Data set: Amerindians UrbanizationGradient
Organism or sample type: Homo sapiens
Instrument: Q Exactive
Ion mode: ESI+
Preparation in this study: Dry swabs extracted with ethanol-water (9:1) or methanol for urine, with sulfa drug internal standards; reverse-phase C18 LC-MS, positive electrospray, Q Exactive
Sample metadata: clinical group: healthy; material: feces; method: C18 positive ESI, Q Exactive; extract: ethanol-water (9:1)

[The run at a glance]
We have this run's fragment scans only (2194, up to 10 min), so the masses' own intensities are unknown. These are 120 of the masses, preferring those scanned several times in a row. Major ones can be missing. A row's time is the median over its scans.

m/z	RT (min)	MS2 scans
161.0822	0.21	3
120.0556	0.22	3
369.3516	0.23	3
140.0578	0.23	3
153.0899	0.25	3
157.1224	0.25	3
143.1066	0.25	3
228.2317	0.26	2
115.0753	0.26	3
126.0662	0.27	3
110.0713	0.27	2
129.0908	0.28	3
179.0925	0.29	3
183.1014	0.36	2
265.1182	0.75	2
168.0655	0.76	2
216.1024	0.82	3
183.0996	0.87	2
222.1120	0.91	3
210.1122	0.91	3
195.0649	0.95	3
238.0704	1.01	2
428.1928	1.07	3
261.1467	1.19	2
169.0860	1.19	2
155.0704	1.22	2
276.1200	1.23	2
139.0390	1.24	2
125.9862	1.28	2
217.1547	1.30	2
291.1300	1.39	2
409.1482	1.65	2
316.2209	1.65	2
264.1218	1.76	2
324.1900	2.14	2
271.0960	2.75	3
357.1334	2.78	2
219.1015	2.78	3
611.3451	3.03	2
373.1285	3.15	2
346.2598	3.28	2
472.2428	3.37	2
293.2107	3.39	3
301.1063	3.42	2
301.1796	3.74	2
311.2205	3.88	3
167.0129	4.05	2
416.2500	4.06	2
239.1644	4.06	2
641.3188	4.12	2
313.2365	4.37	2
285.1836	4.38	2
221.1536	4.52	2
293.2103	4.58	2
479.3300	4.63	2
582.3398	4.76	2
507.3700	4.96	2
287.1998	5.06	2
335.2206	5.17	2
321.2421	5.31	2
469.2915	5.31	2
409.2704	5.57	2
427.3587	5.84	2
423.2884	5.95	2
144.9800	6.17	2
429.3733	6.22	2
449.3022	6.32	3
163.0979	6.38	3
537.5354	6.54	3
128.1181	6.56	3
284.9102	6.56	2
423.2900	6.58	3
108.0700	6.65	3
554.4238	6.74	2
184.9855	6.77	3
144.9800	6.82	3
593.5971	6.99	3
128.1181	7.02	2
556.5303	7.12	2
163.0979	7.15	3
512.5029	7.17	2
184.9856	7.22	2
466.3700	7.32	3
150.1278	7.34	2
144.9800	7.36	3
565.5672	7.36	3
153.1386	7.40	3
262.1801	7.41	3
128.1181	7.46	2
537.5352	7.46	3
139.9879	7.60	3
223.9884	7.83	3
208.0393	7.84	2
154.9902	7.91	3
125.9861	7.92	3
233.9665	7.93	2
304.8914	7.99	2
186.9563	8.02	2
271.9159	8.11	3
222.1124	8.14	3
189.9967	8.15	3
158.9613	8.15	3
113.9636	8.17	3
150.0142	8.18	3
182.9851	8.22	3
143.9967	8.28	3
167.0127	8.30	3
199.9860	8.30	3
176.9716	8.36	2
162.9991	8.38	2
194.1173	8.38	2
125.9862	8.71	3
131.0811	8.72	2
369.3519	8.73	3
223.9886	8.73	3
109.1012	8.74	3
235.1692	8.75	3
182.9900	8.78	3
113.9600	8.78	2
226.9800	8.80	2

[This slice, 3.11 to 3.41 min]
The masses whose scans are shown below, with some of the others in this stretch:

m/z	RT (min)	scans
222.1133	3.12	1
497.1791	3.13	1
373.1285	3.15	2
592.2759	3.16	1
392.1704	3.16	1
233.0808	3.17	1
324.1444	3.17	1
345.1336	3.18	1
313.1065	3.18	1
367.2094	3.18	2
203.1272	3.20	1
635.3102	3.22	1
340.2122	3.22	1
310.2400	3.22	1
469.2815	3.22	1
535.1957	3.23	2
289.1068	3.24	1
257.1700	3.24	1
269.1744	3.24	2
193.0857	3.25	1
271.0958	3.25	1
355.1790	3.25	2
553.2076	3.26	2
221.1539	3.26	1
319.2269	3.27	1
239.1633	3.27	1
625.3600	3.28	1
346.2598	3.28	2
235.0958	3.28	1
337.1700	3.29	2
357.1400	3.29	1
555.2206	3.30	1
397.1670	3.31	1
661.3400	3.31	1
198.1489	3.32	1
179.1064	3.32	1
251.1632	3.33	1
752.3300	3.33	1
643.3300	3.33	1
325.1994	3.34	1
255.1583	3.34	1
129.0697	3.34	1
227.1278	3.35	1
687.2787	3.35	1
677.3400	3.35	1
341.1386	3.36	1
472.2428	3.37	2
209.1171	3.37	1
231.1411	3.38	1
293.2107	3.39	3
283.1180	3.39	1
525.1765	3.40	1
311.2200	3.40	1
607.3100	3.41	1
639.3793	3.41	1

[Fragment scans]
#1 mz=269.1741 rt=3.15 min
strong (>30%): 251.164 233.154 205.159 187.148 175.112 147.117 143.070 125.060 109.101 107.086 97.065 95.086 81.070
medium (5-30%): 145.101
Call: Ion formula C15H25O4+; adduct and structure open.
Peak assignments:
  81.070 C6H9+ loss of C9H16O4
  95.086 C7H11+ loss of C8H14O4
  97.065 C6H9O+ loss of C9H16O3
  107.086 C8H11+ loss of C7H14O4
  109.101 C8H13+ loss of C7H12O4
  125.060 C7H9O2+ loss of C8H16O2
  143.070 C7H11O3+ loss of C8H14O
  145.101 C11H13+
  147.117 C11H15+ loss of C4H10O4
  175.112 C12H15O+
  187.148 C14H19+
  205.159 C14H21O+ loss of CH2O2 + H2O
  233.154 C15H21O2+ loss of 2 H2O
  251.164 C15H23O3+ loss of H2O

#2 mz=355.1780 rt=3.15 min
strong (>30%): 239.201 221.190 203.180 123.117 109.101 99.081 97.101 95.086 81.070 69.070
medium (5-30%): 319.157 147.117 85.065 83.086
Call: Losses from the precursor: 2 H2O to 319.157. Small ions: 147.117 C11H15+, 123.117 C9H15+, 109.101 C8H13+, 97.101 C7H13+, 95.086 C7H11+, 83.086 C6H11+, 81.070 C6H9+, 69.070 C5H9+. Candidate ion formulas, none certain: C17H28N2O4P+ 0.23.

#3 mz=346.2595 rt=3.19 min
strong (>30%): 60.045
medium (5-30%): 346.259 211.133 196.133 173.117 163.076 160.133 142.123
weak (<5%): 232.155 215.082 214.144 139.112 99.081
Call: Tentative composition C18H36NO5+. This scan alone may not settle the call.
Peak assignments:
  99.081 C6H11O+
  139.112 C9H15O+
  160.133 C8H18NO2+ loss of C10H18O3
  163.076 C10H11O2+
  173.117 C9H17O3+ loss of C9H19NO2
  214.144 C11H20NO3+ loss of C7H16O2
  232.155 C11H22NO4+ loss of C7H14O
  346.259 C18H36NO5+ (precursor)

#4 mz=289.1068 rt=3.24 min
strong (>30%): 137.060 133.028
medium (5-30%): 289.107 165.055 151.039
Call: C16H17O5+; most likely C16H16O5 as [M+H]+. No structure assigned. Class: Stilbenes.
Candidates for C16H16O5 [M+H]+, with the chance of each:
  1,2-bis(4-hydroxy-3-methoxyphenyl)ethanone, COc1cc(CC(=O)c2ccc(O)c(OC)c2)ccc1O (0.23)
  COc1ccc(C(=O)Cc2ccc(O)c(OC)c2)c(O)c1 (0.03)
  none of these (0.74)
Peak assignments:
  133.028 C8H5O2+ loss of C8H12O3
  137.060 C8H9O2+ loss of C8H8O3
  151.039 C8H7O3+ loss of C8H10O2
  165.055 C9H9O3+ loss of C7H8O2
  289.107 C16H17O5+ (precursor)

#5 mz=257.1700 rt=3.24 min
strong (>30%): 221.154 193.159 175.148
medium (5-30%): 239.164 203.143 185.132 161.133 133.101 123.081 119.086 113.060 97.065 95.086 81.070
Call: Small ions: 95.086 C7H11+, 81.070 C6H9+.

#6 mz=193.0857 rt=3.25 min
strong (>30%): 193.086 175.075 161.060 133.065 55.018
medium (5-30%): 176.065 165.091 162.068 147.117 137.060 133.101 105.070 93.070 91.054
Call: Ion formula C11H13O3+; adduct and structure open.
Peak assignments:
  55.018 C3H3O+ loss of C8H10O2
  91.054 C7H7+ loss of C4H6O3
  93.070 C7H9+ loss of C4H4O3
  105.070 C8H9+ loss of C3H4O3
  133.065 C9H9O+ loss of C2H4O2
  137.060 C8H9O2+ loss of C3H4O
  161.060 C10H9O2+ loss of CH4O
  162.068 C10H10O2+•
  165.091 C10H13O2+ loss of CO
  175.075 C11H11O2+ loss of H2O
  193.086 C11H13O3+ (precursor)

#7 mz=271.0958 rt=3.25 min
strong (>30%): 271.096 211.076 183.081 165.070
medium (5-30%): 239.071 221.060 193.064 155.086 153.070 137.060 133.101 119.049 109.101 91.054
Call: Ion formula C16H15O4+; adduct and structure open. Class: Stilbenes.
Peak assignments:
  91.054 C7H7+ loss of C9H8O4
  119.049 C8H7O+ loss of C8H8O3
  137.060 C8H9O2+ loss of C8H6O2
  153.070 C12H9+ loss of C4H6O4
  155.086 C12H11+ loss of C4H4O4
  165.070 C13H9+ loss of C3H6O4
  183.081 C13H11O+ loss of C3H4O3
  193.064 C14H9O+ loss of C2H6O3
  211.076 C14H11O2+ loss of C2H4O2
  221.060 C15H9O2+
  239.071 C15H11O3+ loss of CH4O
  271.096 C16H15O4+ (precursor)

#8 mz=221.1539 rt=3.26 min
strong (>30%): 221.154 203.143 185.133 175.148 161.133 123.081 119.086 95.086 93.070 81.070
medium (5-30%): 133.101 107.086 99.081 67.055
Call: Ion formula C14H21O2+; adduct and structure open.
Peak assignments:
  67.055 C5H7+ loss of C9H14O2
  81.070 C6H9+ loss of C8H12O2
  93.070 C7H9+ loss of C7H12O2
  95.086 C7H11+ loss of C7H10O2
  99.081 C6H11O+ loss of C8H10O
  107.086 C8H11+ loss of C6H10O2
  119.086 C9H11+ loss of C5H10O2
  123.081 C8H11O+ loss of C6H10O
  133.101 C10H13+ loss of C4H8O2
  161.133 C12H17+ loss of C2H4O2
  175.148 C13H19+ loss of CH2O2
  185.133 C14H17+ loss of 2 H2O
  203.143 C14H19O+ loss of H2O
  221.154 C14H21O2+ (precursor)

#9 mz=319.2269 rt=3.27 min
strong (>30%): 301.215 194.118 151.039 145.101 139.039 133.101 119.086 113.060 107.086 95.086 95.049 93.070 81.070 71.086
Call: Ion formula C20H31O3+; adduct and structure open.
Candidates for C20H32O4 [M+H-H2O]+, with the chance of each:
  Prostaglandin A1, CCCCCC(O)C=CC1C=CC(=O)C1CCCCCCC(=O)O (0.05)
  none of these (0.95)
Peak assignments:
  71.086 C5H11+
  81.070 C6H9+
  93.070 C7H9+
  95.049 C6H7O+
  95.086 C7H11+
  107.086 C8H11+
  113.060 C6H9O2+
  119.086 C9H11+
  133.101 C10H13+ loss of C10H18O3
  139.039 C7H7O3+ loss of C13H24
  145.101 C11H13+ loss of C9H18O3
  151.039 C8H7O3+ loss of C12H24
  301.215 C20H29O2+ loss of H2O

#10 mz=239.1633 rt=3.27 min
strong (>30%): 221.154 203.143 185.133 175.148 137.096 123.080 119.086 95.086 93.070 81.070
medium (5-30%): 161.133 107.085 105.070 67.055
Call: Ion formula C14H23O3+; adduct and structure open.
Peak assignments:
  67.055 C5H7+ loss of C9H16O3
  81.070 C6H9+ loss of C8H14O3
  93.070 C7H9+ loss of C7H14O3
  95.086 C7H11+ loss of C7H12O3
  105.070 C8H9+ loss of C6H14O3
  107.085 C8H11+ loss of C6H12O3
  119.086 C9H11+ loss of C5H12O3
  123.080 C8H11O+ loss of C6H12O2
  137.096 C9H13O+ loss of C5H10O2
  161.133 C12H17+ loss of C2H6O3
  175.148 C13H19+ loss of CH2O2 + H2O
  185.133 C14H17+ loss of 3 H2O
  203.143 C14H19O+ loss of 2 H2O
  221.154 C14H21O2+ loss of H2O

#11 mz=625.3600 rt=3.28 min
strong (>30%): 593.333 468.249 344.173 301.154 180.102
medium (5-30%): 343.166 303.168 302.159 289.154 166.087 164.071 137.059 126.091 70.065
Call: C34H49N4O7+; most likely C34H48N4O7 as [M+H]+. No structure assigned. Class: Tetrapyrroles and derivatives.
Peak assignments:
  70.065 C4H8N+
  126.091 C7H12NO+
  137.059 C8H9O2+
  164.071 C9H10NO2+
  166.087 C9H12NO2+
  180.102 C10H14NO2+
  289.154 C16H21N2O3+
  301.154 C17H21N2O3+
  343.166 C19H23N2O4+
  344.173 C19H24N2O4+•
  468.249 C26H34N3O5+ loss of C8H15NO2
  593.333 C33H45N4O6+ loss of CH4O

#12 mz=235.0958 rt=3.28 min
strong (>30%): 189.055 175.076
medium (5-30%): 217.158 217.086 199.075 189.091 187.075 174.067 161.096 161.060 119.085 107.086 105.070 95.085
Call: Tentative composition C13H15O4+. Another ion of the same compound would help confirm this.
Peak assignments:
  95.085 C7H11+ loss of C6H4O4
  105.070 C8H9+ loss of C5H6O4
  107.086 C8H11+ loss of C5H4O4
  119.085 C9H11+ loss of C4H4O4
  161.060 C10H9O2+ loss of C3H6O2
  161.096 C11H13O+ loss of C2H2O3
  175.076 C11H11O2+ loss of C2H4O2
  187.075 C12H11O2+ loss of CH4O2
  189.055 C11H9O3+ loss of C2H6O
  189.091 C12H13O2+ loss of CH2O2
  199.075 C13H11O2+ loss of 2 H2O
  217.086 C13H13O3+ loss of H2O

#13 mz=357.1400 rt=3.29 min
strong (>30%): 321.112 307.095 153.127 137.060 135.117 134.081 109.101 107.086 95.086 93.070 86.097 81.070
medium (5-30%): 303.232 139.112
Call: Small ions: 135.117 C10H15+, 134.081 C5H12NO3+, 109.101 C8H13+, 107.086 C8H11+, 95.086 C7H11+, 93.070 C7H9+, 86.097 C5H12N+, 81.070 C6H9+.

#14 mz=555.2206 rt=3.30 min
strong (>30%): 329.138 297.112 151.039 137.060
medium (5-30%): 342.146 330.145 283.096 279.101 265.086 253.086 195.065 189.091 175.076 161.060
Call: C30H35O10+; most likely C30H34O10 as [M+H]+. No structure assigned.
Candidates for C30H34O10 [M+H]+, with the chance of each:
  COc1cc(C(=O)C(CO)Oc2ccc(C3Oc4c(OC)cc(CCCO)cc4C3CO)cc2OC)ccc1O (in silico) (0.15)
  none of these (0.85)
Peak assignments:
  137.060 C8H9O2+
  151.039 C8H7O3+
  161.060 C10H9O2+
  175.076 C11H11O2+
  189.091 C12H13O2+
  195.065 C10H11O4+
  253.086 C16H13O3+
  265.086 C17H13O3+
  279.101 C18H15O3+
  283.096 C17H15O4+
  297.112 C18H17O4+
  329.138 C19H21O5+
  330.145 C19H22O5+•
  342.146 C20H22O5+•

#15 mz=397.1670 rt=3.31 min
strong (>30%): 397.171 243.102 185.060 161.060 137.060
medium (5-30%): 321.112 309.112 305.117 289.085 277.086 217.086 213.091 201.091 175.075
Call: Candidate ion formulas, none certain: C23H25O6+ 0.19.

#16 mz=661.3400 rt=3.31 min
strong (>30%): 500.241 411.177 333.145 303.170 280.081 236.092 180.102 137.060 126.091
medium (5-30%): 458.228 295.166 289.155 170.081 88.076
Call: Tentative composition C33H49N4O10+.
Peak assignments:
  88.076 C4H10NO+
  126.091 C7H12NO+
  137.060 C8H9O2+
  170.081 C8H12NO3+
  180.102 C10H14NO2+
  236.092 C12H14NO4+
  280.081 C13H14NO6+
  289.155 C16H21N2O3+
  295.166 C15H23N2O4+
  303.170 C17H23N2O3+
  333.145 C17H21N2O5+
  411.177 C19H27N2O8+
  458.228 C24H32N3O6+

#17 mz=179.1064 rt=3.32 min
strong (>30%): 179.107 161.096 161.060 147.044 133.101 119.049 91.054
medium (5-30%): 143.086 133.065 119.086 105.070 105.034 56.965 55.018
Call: Ion formula C11H15O2+; adduct and structure open.
Peak assignments:
  55.018 C3H3O+ loss of C8H12O
  91.054 C7H7+ loss of C4H8O2
  105.034 C7H5O+ loss of C4H10O
  105.070 C8H9+ loss of C3H6O2
  119.049 C8H7O+ loss of C3H8O
  119.086 C9H11+ loss of C2H4O2
  133.065 C9H9O+ loss of C2H6O
  133.101 C10H13+ loss of CH2O2
  143.086 C11H11+ loss of 2 H2O
  161.096 C11H13O+ loss of H2O
  179.107 C11H15O2+ (precursor)

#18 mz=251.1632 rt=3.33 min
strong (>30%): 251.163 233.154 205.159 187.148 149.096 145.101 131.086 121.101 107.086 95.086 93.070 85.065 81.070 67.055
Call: Ion formula C15H23O3+; adduct and structure open.
Peak assignments:
  67.055 C5H7+ loss of C10H16O3
  81.070 C6H9+ loss of C9H14O3
  85.065 C5H9O+ loss of C10H14O2
  93.070 C7H9+ loss of C8H14O3
  95.086 C7H11+ loss of C8H12O3
  107.086 C8H11+ loss of C7H12O3
  131.086 C10H11+ loss of C5H12O3
  145.101 C11H13+ loss of C4H10O3
  149.096 C10H13O+ loss of C5H10O2
  187.148 C14H19+ loss of CH2O2 + H2O
  205.159 C14H21O+ loss of CH2O2
  233.154 C15H21O2+ loss of H2O
  251.163 C15H23O3+ (precursor)

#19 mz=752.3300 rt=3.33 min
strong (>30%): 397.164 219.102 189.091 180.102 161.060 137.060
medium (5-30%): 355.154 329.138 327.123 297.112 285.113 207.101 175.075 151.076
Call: Ion formula C40H50NO13+; adduct and structure open.
Peak assignments:
  137.060 C8H9O2+
  151.076 C9H11O2+
  161.060 C10H9O2+
  175.075 C11H11O2+
  180.102 C10H14NO2+
  189.091 C12H13O2+
  207.101 C12H15O3+
  219.102 C13H15O3+
  285.113 C17H17O4+
  297.112 C18H17O4+
  327.123 C19H19O5+
  329.138 C19H21O5+
  355.154 C21H23O5+
  397.164 C23H25O6+

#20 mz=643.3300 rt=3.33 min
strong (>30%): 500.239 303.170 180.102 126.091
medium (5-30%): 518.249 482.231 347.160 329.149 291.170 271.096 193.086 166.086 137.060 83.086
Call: C33H47N4O9+; most likely C33H46N4O9 as [M+H]+. No structure assigned.
Peak assignments:
  83.086 C6H11+
  126.091 C7H12NO+
  137.060 C8H9O2+
  166.086 C9H12NO2+
  180.102 C10H14NO2+
  193.086 C11H13O3+
  271.096 C16H15O4+
  291.170 C16H23N2O3+
  303.170 C17H23N2O3+
  329.149 C18H21N2O4+
  347.160 C18H23N2O5+
  500.239 C26H34N3O7+ loss of C7H13NO2
  518.249 C26H36N3O8+ loss of C7H11NO

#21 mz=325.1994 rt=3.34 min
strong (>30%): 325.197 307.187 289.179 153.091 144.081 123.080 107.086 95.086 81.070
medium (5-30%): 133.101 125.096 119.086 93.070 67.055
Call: Losses from the precursor: 2 H2O to 289.179. Small ions: 144.081 C10H10N+, 133.101 C10H13+, 119.086 C9H11+, 107.086 C8H11+, 95.086 C7H11+, 93.070 C7H9+, 81.070 C6H9+, 67.055 C5H7+.

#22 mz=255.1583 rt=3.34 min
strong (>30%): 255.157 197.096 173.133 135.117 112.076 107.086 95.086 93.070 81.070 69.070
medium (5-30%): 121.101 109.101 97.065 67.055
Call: Tentative composition C14H23O4+.
Peak assignments:
  67.055 C5H7+ loss of C9H16O4
  69.070 C5H9+ loss of C9H14O4
  81.070 C6H9+ loss of C8H14O4
  93.070 C7H9+ loss of C7H14O4
  95.086 C7H11+ loss of C7H12O4
  97.065 C6H9O+ loss of C8H14O3
  107.086 C8H11+ loss of C6H12O4
  109.101 C8H13+ loss of C6H10O4
  135.117 C10H15+ loss of C4H8O4
  173.133 C13H17+
  255.157 C14H23O4+ (precursor)

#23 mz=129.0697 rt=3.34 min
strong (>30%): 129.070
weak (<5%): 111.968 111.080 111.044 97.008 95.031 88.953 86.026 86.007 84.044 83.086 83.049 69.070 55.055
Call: Small ions: 55.055 C4H7+.

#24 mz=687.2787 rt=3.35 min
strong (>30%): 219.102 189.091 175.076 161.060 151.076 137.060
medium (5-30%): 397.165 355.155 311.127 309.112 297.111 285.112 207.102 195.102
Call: Candidate ion formulas, none certain: C39H43O11+ 0.23.

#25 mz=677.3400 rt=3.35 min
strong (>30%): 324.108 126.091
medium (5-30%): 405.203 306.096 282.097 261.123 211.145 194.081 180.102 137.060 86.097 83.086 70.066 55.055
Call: Small ions: 86.097 C5H12N+, 83.086 C6H11+, 70.066 C4H8N+, 55.055 C4H7+. Candidate ion formulas, none certain: C33H49N4O11+ 0.15.

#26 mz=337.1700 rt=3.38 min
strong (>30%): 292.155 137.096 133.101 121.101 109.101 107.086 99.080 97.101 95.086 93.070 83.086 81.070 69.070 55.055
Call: Small ions: 133.101 C10H13+, 109.101 C8H13+, 107.086 C8H11+, 97.101 C7H13+, 95.086 C7H11+, 93.070 C7H9+, 83.086 C6H11+, 81.070 C6H9+, 69.070 C5H9+, 55.055 C4H7+.

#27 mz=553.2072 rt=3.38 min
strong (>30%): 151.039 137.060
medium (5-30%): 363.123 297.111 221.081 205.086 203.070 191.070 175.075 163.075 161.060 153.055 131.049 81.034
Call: C30H33O10+; most likely C30H32O10 as [M+H]+. No structure assigned.
Peak assignments:
  81.034 C5H5O+
  131.049 C9H7O+
  137.060 C8H9O2+
  151.039 C8H7O3+
  153.055 C8H9O3+
  161.060 C10H9O2+
  163.075 C10H11O2+
  175.075 C11H11O2+
  191.070 C11H11O3+
  203.070 C12H11O3+
  205.086 C12H13O3+
  221.081 C12H13O4+
  297.111 C18H17O4+
  363.123 C22H19O5+ loss of C8H14O5

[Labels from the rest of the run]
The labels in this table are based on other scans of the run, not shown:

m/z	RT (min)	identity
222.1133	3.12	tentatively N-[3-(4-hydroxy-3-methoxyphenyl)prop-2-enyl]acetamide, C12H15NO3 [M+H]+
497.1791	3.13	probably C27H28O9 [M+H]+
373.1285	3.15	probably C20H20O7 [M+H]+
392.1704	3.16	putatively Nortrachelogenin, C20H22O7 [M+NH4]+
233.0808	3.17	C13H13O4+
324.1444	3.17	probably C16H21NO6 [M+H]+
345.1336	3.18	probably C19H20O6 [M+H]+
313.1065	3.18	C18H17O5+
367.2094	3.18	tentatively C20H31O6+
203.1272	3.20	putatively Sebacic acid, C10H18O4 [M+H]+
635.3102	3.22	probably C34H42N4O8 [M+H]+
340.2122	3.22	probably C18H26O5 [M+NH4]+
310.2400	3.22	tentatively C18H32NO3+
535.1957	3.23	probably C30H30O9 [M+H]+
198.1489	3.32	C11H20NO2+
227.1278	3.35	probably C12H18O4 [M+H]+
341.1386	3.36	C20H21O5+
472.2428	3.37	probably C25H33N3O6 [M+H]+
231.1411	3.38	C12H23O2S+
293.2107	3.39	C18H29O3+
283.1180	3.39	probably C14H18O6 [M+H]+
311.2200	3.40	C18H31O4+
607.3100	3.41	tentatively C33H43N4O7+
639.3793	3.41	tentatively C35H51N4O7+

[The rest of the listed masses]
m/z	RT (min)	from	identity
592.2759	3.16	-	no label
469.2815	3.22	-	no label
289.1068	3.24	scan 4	probably C16H16O5 [M+H]+
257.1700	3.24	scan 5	no label
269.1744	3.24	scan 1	C15H25O4+
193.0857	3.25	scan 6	C11H13O3+
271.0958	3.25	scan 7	C16H15O4+
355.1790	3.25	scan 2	no label
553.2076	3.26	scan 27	probably C30H32O10 [M+H]+
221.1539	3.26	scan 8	C14H21O2+
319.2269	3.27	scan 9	C20H31O3+
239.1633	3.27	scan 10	C14H23O3+
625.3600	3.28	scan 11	probably C34H48N4O7 [M+H]+
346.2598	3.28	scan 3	tentatively C18H36NO5+
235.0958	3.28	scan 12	tentatively C13H15O4+
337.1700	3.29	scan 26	no label
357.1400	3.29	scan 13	no label
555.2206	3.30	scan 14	probably C30H34O10 [M+H]+
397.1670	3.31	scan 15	no label
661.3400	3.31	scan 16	tentatively C33H49N4O10+
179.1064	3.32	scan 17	C11H15O2+
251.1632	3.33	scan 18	C15H23O3+
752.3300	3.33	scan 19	C40H50NO13+
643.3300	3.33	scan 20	probably C33H46N4O9 [M+H]+
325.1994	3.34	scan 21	no label
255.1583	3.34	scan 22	tentatively C14H23O4+
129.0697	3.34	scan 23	no label
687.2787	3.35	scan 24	no label
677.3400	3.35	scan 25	no label
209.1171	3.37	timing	probably [M+H-H2O]+ of the molecule that gives 227.1278 (C12H18O4)
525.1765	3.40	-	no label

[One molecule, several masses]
- At 3.35 min, 2 masses probably come from one molecule, C12H18O4: 227.1278 [M+H]+ and 209.1171 [M+H-H2O]+.